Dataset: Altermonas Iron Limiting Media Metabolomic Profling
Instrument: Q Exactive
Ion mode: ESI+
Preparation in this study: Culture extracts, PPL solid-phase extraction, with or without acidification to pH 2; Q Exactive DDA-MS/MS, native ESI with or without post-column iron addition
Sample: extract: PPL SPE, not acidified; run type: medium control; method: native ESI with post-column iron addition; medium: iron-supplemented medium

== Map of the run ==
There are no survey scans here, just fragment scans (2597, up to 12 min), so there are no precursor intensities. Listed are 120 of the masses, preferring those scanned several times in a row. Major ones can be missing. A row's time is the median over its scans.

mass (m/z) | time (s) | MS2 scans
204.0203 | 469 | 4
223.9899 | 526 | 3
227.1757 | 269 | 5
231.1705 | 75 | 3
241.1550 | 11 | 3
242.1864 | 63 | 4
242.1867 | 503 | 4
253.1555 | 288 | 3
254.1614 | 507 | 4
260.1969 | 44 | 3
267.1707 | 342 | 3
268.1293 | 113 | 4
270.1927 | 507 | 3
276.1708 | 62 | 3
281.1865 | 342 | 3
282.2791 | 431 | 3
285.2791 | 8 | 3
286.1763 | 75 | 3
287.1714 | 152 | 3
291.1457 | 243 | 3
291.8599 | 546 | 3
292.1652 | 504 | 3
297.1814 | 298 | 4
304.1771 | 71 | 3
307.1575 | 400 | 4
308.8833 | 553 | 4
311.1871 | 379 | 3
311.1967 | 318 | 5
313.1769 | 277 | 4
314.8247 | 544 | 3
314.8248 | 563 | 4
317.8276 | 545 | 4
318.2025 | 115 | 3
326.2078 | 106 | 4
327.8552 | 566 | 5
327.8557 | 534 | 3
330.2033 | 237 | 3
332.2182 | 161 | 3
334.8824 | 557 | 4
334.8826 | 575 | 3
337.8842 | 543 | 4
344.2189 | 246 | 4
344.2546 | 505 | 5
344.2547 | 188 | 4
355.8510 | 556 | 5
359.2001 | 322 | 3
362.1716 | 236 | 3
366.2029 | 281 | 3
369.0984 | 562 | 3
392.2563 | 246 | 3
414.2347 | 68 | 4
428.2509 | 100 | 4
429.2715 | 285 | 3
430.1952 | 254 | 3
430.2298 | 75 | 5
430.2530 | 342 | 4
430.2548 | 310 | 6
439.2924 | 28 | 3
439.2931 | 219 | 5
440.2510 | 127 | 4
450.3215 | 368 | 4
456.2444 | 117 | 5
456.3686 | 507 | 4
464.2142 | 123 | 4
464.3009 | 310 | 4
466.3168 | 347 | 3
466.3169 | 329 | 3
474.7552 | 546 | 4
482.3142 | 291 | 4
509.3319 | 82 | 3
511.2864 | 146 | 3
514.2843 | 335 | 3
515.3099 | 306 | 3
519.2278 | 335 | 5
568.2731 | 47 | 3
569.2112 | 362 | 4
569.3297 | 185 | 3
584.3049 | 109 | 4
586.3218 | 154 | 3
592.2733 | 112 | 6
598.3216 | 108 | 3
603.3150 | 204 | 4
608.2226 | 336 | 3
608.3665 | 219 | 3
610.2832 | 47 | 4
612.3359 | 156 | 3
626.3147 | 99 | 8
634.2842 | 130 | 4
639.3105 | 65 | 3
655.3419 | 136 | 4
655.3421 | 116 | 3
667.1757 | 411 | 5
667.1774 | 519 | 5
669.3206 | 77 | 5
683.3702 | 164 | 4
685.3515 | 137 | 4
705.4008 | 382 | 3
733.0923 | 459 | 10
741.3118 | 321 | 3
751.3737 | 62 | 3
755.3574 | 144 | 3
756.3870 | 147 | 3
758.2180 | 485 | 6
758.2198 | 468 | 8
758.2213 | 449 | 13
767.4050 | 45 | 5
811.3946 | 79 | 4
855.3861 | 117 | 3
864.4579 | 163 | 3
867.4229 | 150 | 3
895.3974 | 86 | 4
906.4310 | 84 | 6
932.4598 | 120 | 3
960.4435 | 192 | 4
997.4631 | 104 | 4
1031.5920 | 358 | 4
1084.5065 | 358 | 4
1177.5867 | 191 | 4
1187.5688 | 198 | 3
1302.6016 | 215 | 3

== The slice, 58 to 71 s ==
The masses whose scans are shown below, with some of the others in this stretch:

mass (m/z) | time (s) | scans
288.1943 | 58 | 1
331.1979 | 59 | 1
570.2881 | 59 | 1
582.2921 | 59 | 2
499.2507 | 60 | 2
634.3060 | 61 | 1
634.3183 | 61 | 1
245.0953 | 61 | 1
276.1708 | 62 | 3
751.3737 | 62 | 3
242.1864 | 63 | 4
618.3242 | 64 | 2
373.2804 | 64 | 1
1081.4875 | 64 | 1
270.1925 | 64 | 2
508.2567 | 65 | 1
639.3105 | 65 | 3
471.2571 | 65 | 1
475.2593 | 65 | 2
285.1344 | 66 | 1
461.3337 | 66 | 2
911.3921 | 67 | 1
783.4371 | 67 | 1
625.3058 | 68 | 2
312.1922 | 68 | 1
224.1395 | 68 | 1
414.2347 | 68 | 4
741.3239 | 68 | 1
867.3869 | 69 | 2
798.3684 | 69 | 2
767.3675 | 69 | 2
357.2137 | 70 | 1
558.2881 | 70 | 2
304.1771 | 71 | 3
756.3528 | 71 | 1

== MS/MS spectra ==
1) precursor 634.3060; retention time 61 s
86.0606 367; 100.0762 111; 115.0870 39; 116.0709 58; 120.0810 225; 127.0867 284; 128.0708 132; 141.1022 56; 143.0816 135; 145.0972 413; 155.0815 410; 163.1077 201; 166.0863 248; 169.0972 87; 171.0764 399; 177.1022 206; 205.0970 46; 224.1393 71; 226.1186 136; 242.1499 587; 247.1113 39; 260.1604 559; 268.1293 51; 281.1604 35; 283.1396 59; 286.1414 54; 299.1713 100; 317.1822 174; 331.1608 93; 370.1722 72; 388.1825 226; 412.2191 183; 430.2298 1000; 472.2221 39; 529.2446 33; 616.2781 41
By mass alone: 171.0764 C7H11N2O3+, 169.0972 C8H13N2O2+, 163.1077 C6H15N2O3+, 155.0815 C7H11N2O2+, 145.0972 C6H13N2O2+, 143.0816 C6H11N2O2+, 141.1022 C7H13N2O+, 128.0708 C6H10NO2+, 127.0867 C6H11N2O+, 120.0810 C8H10N+, 116.0709 C5H10NO2+, 100.0762 C5H10NO+, 86.0606 C4H8NO+. Possible markers: 120.0810 (phenylalanine immonium).

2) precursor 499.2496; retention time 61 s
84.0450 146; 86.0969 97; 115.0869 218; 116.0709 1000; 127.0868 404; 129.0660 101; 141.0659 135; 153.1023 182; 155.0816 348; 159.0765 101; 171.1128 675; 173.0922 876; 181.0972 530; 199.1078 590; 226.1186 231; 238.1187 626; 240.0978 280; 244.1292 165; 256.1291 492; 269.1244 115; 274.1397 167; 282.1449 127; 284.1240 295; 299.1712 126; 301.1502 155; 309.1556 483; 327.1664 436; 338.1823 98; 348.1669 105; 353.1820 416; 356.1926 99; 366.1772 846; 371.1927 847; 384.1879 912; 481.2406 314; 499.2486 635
Neutral losses: H2O to 481.2406. By mass alone: 173.0922 C7H13N2O3+, 171.1128 C8H15N2O2+, 159.0765 C6H11N2O3+, 155.0816 C7H11N2O2+, 153.1023 C8H13N2O+, 141.0659 C6H9N2O2+, 129.0660 C5H9N2O2+, 127.0868 C6H11N2O+, 116.0709 C5H10NO2+, 115.0869 C5H11N2O+, 86.0969 C5H12N+, 84.0450 C4H6NO+.

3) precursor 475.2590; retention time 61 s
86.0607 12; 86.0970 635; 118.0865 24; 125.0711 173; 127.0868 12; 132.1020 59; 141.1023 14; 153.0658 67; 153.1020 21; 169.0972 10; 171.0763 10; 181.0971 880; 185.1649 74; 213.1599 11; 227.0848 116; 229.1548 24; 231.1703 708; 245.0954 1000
By mass alone: 153.0658 C7H9N2O2+, 132.1020 C6H14NO2+, 125.0711 C6H9N2O+, 86.0970 C5H12N+. Possible markers: 86.0970 (leucine or isoleucine immonium). Formula candidates: C29H35N2O4+ 0.44.

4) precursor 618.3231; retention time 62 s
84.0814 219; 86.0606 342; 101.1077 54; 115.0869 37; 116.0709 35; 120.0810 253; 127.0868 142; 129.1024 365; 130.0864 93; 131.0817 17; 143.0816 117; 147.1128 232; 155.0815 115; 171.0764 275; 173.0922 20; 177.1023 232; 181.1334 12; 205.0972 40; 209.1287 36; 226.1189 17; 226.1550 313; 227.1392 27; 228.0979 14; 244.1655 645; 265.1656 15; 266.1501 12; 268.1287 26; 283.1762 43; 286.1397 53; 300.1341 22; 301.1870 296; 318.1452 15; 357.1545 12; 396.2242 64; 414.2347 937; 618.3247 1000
[M+H]+ of C29H43N7O8; probably NCCCCC(NC(=O)C1CCCN1C(=O)CNC(=O)C1CC(O)CN1C(=O)C(Cc1ccccc1)NC(=O)CN)C(=O)O or a near isomer.
Peak assignments:
  618.3247: C29H44N7O8+ (precursor)
  414.2347: C18H32N5O6+
  396.2242: C18H30N5O5+
  301.1870: C13H25N4O4+
  286.1397: C12H20N3O5+
  244.1655: C11H22N3O3+
  226.1550: C11H20N3O2+
  205.0972: C11H13N2O2+
  177.1023: C10H13N2O+
  171.0764: C7H11N2O3+
  155.0815: C7H11N2O2+
  147.1128: C6H15N2O2+
  143.0816: C6H11N2O2+
  130.0864: C6H12NO2+
  129.1024: C6H13N2O+
  127.0868: C6H11N2O+
  120.0810: C8H10N+
  101.1077: C5H13N2+
  86.0606: C4H8NO+
  84.0814: C5H10N+

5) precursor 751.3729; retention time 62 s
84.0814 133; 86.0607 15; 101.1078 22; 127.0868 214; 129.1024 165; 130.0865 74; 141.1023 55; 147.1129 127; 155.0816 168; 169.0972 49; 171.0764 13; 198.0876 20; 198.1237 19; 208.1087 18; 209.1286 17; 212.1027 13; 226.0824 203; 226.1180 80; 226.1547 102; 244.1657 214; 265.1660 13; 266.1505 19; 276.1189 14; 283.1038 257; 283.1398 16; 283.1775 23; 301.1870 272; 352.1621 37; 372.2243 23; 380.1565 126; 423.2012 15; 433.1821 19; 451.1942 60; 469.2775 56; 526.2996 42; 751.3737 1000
Likely formula C32H50N10O11 ([M+H]+, ion C32H51N10O11+).
Peak assignments:
  751.3737: C32H51N10O11+ (precursor)
  301.1870: C13H25N4O4+
  283.1775: C13H23N4O3+
  276.1189: C10H18N3O6+
  266.1505: C13H20N3O3+
  265.1660: C13H21N4O2+
  244.1657: C11H22N3O3+
  226.1547: C11H20N3O2+
  226.0824: C9H12N3O4+
  212.1027: C9H14N3O3+
  209.1286: C11H17N2O2+
  208.1087: C10H14N3O2+
  198.1237: C9H16N3O2+
  198.0876: C8H12N3O3+
  171.0764: C7H11N2O3+
  169.0972: C8H13N2O2+
  155.0816: C7H11N2O2+
  147.1129: C6H15N2O2+
  141.1023: C7H13N2O+
  130.0865: C6H12NO2+
  129.1024: C6H13N2O+
  127.0868: C6H11N2O+
  101.1078: C5H13N2+
  86.0607: C4H8NO+
  84.0814: C5H10N+

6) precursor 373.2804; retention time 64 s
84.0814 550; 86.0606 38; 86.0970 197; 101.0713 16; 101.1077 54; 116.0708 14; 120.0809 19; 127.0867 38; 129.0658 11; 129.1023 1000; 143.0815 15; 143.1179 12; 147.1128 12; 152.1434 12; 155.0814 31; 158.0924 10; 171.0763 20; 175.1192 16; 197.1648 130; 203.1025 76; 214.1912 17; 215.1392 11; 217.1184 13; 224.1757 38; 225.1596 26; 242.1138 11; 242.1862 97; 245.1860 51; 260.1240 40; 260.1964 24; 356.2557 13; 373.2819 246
Tentatively Leu-Lys-Leu, CC(C)CC(N)C(=O)NC(CCCCN)C(=O)NC(CC(C)C)C(=O)O or a related isomer (C18H36N4O4, [M+H]+). Likely class: Polypeptides.
Peak assignments:
  373.2819: C18H37N4O4+ (precursor)
  245.1860: C12H25N2O3+
  242.1862: C12H24N3O2+
  203.1025: C8H15N2O4+
  197.1648: C11H21N2O+
  129.1023: C6H13N2O+
  101.1077: C5H13N2+
  86.0970: C5H12N+
  84.0814: C5H10N+

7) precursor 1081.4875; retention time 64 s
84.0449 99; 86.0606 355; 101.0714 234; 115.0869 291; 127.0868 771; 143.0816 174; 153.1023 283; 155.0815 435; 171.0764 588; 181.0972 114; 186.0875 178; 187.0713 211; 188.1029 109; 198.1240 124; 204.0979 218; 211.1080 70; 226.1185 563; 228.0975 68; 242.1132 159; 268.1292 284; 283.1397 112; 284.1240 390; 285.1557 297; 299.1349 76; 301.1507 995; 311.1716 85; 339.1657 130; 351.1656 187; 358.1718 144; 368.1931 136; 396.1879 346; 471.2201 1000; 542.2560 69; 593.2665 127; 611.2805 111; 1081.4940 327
By mass alone: 171.0764 C7H11N2O3+, 155.0815 C7H11N2O2+, 153.1023 C8H13N2O+, 143.0816 C6H11N2O2+, 127.0868 C6H11N2O+, 115.0869 C5H11N2O+, 101.0714 C4H9N2O+, 86.0606 C4H8NO+, 84.0449 C4H6NO+.

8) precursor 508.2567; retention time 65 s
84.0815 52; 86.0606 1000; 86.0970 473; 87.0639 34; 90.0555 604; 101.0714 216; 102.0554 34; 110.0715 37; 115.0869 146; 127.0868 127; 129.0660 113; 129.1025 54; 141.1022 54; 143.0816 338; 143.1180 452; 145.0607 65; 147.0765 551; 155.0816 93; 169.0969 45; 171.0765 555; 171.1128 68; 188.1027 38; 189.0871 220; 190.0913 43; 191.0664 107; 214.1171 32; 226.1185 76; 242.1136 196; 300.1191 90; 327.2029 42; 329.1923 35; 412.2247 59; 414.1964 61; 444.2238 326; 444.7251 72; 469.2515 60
By mass alone: 171.0765 C7H11N2O3+, 155.0816 C7H11N2O2+, 147.0765 C5H11N2O3+, 145.0607 C5H9N2O3+, 143.1180 C7H15N2O+, 143.0816 C6H11N2O2+, 141.1022 C7H13N2O+, 129.1025 C6H13N2O+, 129.0660 C5H9N2O2+, 127.0868 C6H11N2O+, 115.0869 C5H11N2O+, 101.0714 C4H9N2O+, 90.0555 C3H8NO2+, 86.0970 C5H12N+, 86.0606 C4H8NO+, 84.0815 C5H10N+. Possible markers: 86.0970 (leucine or isoleucine immonium).

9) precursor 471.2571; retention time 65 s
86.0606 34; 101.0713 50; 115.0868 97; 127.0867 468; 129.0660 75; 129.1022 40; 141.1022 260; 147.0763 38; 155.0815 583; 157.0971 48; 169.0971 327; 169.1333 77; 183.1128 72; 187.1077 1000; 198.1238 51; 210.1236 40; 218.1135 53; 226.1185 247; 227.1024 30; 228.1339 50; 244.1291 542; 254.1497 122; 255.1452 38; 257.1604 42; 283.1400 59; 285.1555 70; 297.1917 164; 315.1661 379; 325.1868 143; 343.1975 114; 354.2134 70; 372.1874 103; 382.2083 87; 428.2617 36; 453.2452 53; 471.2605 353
By mass alone: 155.0815 C7H11N2O2+, 141.1022 C7H13N2O+, 129.0660 C5H9N2O2+, 127.0867 C6H11N2O+, 115.0868 C5H11N2O+, 101.0713 C4H9N2O+. Formula candidates: C20H35N6O7+ 0.13.

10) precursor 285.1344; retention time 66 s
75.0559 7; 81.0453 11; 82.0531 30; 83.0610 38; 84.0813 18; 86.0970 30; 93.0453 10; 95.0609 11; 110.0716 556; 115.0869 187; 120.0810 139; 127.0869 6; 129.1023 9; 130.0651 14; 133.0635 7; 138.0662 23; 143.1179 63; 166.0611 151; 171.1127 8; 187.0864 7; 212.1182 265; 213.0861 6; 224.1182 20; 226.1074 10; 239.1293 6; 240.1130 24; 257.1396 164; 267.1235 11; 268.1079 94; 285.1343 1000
[M+H]+ of C15H16N4O2; probably CYCLO(-HIS-PHE), O=C1NC(Cc2cnc[nH]2)C(=O)NC1Cc1ccccc1 or a near isomer. Likely class: Carboxylic acids and derivatives.
Peak assignments:
  285.1343: C15H17N4O2+ (precursor)
  268.1079: C15H14N3O2+
  257.1396: C14H17N4O+
  240.1130: C14H14N3O+
  212.1182: C13H14N3+
  166.0611: C7H8N3O2+
  138.0662: C6H8N3O+
  120.0810: C8H10N+
  115.0869: C5H11N2O+
  110.0716: C5H8N3+
  86.0970: C5H12N+
  83.0610: C4H7N2+

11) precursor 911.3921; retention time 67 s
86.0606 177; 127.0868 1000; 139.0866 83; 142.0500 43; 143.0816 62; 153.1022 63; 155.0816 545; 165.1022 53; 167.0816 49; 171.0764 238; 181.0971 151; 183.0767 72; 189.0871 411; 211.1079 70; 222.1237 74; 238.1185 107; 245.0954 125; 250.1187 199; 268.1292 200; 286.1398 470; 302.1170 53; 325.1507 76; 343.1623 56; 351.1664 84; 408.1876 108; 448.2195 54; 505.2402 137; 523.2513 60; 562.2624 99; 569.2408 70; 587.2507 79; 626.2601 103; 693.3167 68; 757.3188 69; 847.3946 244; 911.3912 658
By mass alone: 171.0764 C7H11N2O3+, 165.1022 C9H13N2O+, 155.0816 C7H11N2O2+, 153.1022 C8H13N2O+, 143.0816 C6H11N2O2+, 139.0866 C7H11N2O+, 127.0868 C6H11N2O+, 86.0606 C4H8NO+.

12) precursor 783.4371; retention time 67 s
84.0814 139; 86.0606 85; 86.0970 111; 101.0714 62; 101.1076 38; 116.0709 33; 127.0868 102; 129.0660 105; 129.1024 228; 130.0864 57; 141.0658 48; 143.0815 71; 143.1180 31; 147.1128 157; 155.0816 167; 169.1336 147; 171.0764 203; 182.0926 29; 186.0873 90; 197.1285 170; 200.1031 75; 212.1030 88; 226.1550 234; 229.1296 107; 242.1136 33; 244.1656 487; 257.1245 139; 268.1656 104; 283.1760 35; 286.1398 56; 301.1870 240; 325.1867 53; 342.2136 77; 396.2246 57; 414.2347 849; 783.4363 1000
Tentative composition C34H59N10O11+.
Peak assignments:
  783.4363: C34H59N10O11+ (precursor)
  301.1870: C13H25N4O4+
  286.1398: C12H20N3O5+
  268.1656: C13H22N3O3+
  244.1656: C11H22N3O3+
  229.1296: C9H17N4O3+
  226.1550: C11H20N3O2+
  212.1030: C9H14N3O3+
  200.1031: C8H14N3O3+
  197.1285: C10H17N2O2+
  186.0873: C7H12N3O3+
  171.0764: C7H11N2O3+
  169.1336: C9H17N2O+
  155.0816: C7H11N2O2+
  147.1128: C6H15N2O2+
  143.0815: C6H11N2O2+
  141.0658: C6H9N2O2+
  130.0864: C6H12NO2+
  129.1024: C6H13N2O+
  129.0660: C5H9N2O2+
  127.0868: C6H11N2O+
  101.1076: C5H13N2+
  101.0714: C4H9N2O+
  86.0970: C5H12N+
  86.0606: C4H8NO+
  84.0814: C5H10N+

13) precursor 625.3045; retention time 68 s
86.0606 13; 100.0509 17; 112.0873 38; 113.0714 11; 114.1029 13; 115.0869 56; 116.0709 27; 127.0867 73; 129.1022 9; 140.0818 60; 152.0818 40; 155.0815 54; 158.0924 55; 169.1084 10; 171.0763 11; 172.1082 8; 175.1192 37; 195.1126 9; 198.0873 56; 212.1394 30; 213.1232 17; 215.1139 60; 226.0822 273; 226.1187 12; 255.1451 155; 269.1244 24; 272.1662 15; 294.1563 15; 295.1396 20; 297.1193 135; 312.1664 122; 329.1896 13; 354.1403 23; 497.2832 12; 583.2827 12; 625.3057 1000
By mass alone: 158.0924 C6H12N3O2+, 155.0815 C7H11N2O2+, 152.0818 C7H10N3O+, 140.0818 C6H10N3O+, 127.0867 C6H11N2O+, 116.0709 C5H10NO2+, 115.0869 C5H11N2O+, 112.0873 C5H10N3+, 100.0509 C3H6N3O+.

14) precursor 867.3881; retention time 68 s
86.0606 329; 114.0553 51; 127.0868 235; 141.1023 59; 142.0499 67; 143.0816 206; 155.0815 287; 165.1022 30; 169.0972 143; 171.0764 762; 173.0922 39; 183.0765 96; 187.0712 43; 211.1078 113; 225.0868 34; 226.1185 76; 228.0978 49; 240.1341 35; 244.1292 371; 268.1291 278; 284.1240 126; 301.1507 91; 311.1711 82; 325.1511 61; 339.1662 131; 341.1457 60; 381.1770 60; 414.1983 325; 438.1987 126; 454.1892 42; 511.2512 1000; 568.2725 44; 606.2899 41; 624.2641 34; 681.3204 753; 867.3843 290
Tentative composition C36H55N10O15+.
Peak assignments:
  867.3843: C36H55N10O15+ (precursor)
  284.1240: C12H18N3O5+
  268.1291: C12H18N3O4+
  244.1292: C10H18N3O4+
  228.0978: C9H14N3O4+
  226.1185: C10H16N3O3+
  211.1078: C10H15N2O3+
  187.0712: C7H11N2O4+
  183.0765: C8H11N2O3+
  171.0764: C7H11N2O3+
  169.0972: C8H13N2O2+
  155.0815: C7H11N2O2+
  143.0816: C6H11N2O2+
  142.0499: C6H8NO3+
  141.1023: C7H13N2O+
  127.0868: C6H11N2O+
  114.0553: C5H8NO2+
  86.0606: C4H8NO+

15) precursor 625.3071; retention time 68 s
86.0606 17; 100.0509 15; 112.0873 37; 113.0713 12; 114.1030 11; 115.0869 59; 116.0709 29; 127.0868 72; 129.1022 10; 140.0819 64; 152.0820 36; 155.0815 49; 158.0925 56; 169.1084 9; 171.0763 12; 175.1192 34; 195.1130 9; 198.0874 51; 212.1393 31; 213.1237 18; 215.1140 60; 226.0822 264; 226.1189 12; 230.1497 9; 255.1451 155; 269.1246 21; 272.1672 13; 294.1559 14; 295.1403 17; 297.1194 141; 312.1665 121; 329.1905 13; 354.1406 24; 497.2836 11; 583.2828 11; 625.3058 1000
By mass alone: 158.0925 C6H12N3O2+, 155.0815 C7H11N2O2+, 152.0820 C7H10N3O+, 140.0819 C6H10N3O+, 127.0868 C6H11N2O+, 116.0709 C5H10NO2+, 115.0869 C5H11N2O+, 112.0873 C5H10N3+, 86.0606 C4H8NO+.

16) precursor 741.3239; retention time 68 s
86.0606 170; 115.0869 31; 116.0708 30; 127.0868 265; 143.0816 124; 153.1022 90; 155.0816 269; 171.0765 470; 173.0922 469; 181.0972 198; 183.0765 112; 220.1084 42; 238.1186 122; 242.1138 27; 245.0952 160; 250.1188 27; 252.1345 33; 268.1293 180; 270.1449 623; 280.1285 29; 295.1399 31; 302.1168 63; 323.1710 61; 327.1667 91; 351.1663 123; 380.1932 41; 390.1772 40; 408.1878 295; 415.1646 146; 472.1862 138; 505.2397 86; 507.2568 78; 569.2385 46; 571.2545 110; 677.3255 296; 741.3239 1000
Tentative composition C31H49N8O11S+.
Peak assignments:
  741.3239: C31H49N8O11S+ (precursor)
  677.3255: C30H45N8O10+
  571.2545: C24H39N6O8S+
  569.2385: C24H37N6O8S+
  270.1449: C12H20N3O4+
  268.1293: C12H18N3O4+
  252.1345: C12H18N3O3+
  250.1188: C12H16N3O3+
  242.1138: C10H16N3O4+
  238.1186: C11H16N3O3+
  220.1084: C11H14N3O2+
  173.0922: C7H13N2O3+
  171.0765: C7H11N2O3+
  155.0816: C7H11N2O2+
  153.1022: C8H13N2O+
  143.0816: C6H11N2O2+
  127.0868: C6H11N2O+
  116.0708: C5H10NO2+
  115.0869: C5H11N2O+
  86.0606: C4H8NO+

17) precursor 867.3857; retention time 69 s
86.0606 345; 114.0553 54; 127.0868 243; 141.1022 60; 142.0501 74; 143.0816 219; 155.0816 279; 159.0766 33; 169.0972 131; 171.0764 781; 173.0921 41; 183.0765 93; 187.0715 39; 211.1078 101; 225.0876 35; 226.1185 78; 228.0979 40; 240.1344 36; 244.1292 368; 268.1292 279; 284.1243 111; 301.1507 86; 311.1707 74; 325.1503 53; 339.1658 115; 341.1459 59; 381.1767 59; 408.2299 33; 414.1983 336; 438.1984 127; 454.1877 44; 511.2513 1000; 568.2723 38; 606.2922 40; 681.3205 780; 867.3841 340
Tentative composition C36H55N10O15+.
Peak assignments:
  867.3841: C36H55N10O15+ (precursor)
  284.1243: C12H18N3O5+
  268.1292: C12H18N3O4+
  244.1292: C10H18N3O4+
  226.1185: C10H16N3O3+
  211.1078: C10H15N2O3+
  183.0765: C8H11N2O3+
  173.0921: C7H13N2O3+
  171.0764: C7H11N2O3+
  169.0972: C8H13N2O2+
  155.0816: C7H11N2O2+
  143.0816: C6H11N2O2+
  142.0501: C6H8NO3+
  141.1022: C7H13N2O+
  127.0868: C6H11N2O+
  114.0553: C5H8NO2+
  86.0606: C4H8NO+

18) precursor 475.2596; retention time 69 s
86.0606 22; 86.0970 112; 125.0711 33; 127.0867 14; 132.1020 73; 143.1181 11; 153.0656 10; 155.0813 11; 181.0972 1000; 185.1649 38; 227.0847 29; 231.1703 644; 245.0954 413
Formula candidates: C29H35N2O4+ 0.71. If right, neutral C29H34N2O4, [M+H]+. Under C29H35N2O4+: peaks explained: 245.0954 C18H13O+, 231.1703 C11H23N2O3+, 181.0972 C9H13N2O2+, 132.1020 C6H14NO2+, 86.0970 C5H12N+.

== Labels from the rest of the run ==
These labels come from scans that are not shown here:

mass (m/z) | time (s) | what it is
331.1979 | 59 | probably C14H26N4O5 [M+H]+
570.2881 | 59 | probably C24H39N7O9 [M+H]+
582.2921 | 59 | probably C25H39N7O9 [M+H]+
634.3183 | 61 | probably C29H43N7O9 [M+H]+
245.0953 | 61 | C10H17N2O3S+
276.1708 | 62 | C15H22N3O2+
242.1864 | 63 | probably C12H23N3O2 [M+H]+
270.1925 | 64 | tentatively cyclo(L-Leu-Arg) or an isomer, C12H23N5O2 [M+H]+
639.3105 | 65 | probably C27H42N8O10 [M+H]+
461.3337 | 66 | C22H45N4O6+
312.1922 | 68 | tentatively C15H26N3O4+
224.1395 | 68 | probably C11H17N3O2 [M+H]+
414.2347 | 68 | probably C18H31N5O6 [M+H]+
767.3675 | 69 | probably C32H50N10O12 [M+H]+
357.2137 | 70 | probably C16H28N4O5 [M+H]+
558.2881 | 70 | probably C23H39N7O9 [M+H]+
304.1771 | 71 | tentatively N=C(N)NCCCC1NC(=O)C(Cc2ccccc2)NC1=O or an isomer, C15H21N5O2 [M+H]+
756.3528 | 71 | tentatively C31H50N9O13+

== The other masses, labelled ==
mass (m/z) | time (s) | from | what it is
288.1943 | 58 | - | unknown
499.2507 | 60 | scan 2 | unknown
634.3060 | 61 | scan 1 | unknown
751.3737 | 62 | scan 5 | probably C32H50N10O11 [M+H]+
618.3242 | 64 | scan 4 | likely NCCCCC(NC(=O)C1CCCN1C(=O)CNC(=O)C1CC(O)CN1C(=O)C(Cc1ccccc1)NC(=O)CN)C(=O)O or an isomer, C29H43N7O8 [M+H]+
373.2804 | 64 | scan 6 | tentatively Leu-Lys-Leu or an isomer, C18H36N4O4 [M+H]+
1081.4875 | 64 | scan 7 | unknown
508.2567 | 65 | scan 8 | unknown
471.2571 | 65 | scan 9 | unknown
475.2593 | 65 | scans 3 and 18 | unknown
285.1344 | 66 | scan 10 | likely CYCLO(-HIS-PHE) or an isomer, C15H16N4O2 [M+H]+
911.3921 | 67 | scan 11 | unknown
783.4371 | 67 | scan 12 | tentatively C34H59N10O11+
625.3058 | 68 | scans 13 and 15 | unknown
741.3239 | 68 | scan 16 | tentatively C31H49N8O11S+
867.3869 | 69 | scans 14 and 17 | tentatively C36H55N10O15+
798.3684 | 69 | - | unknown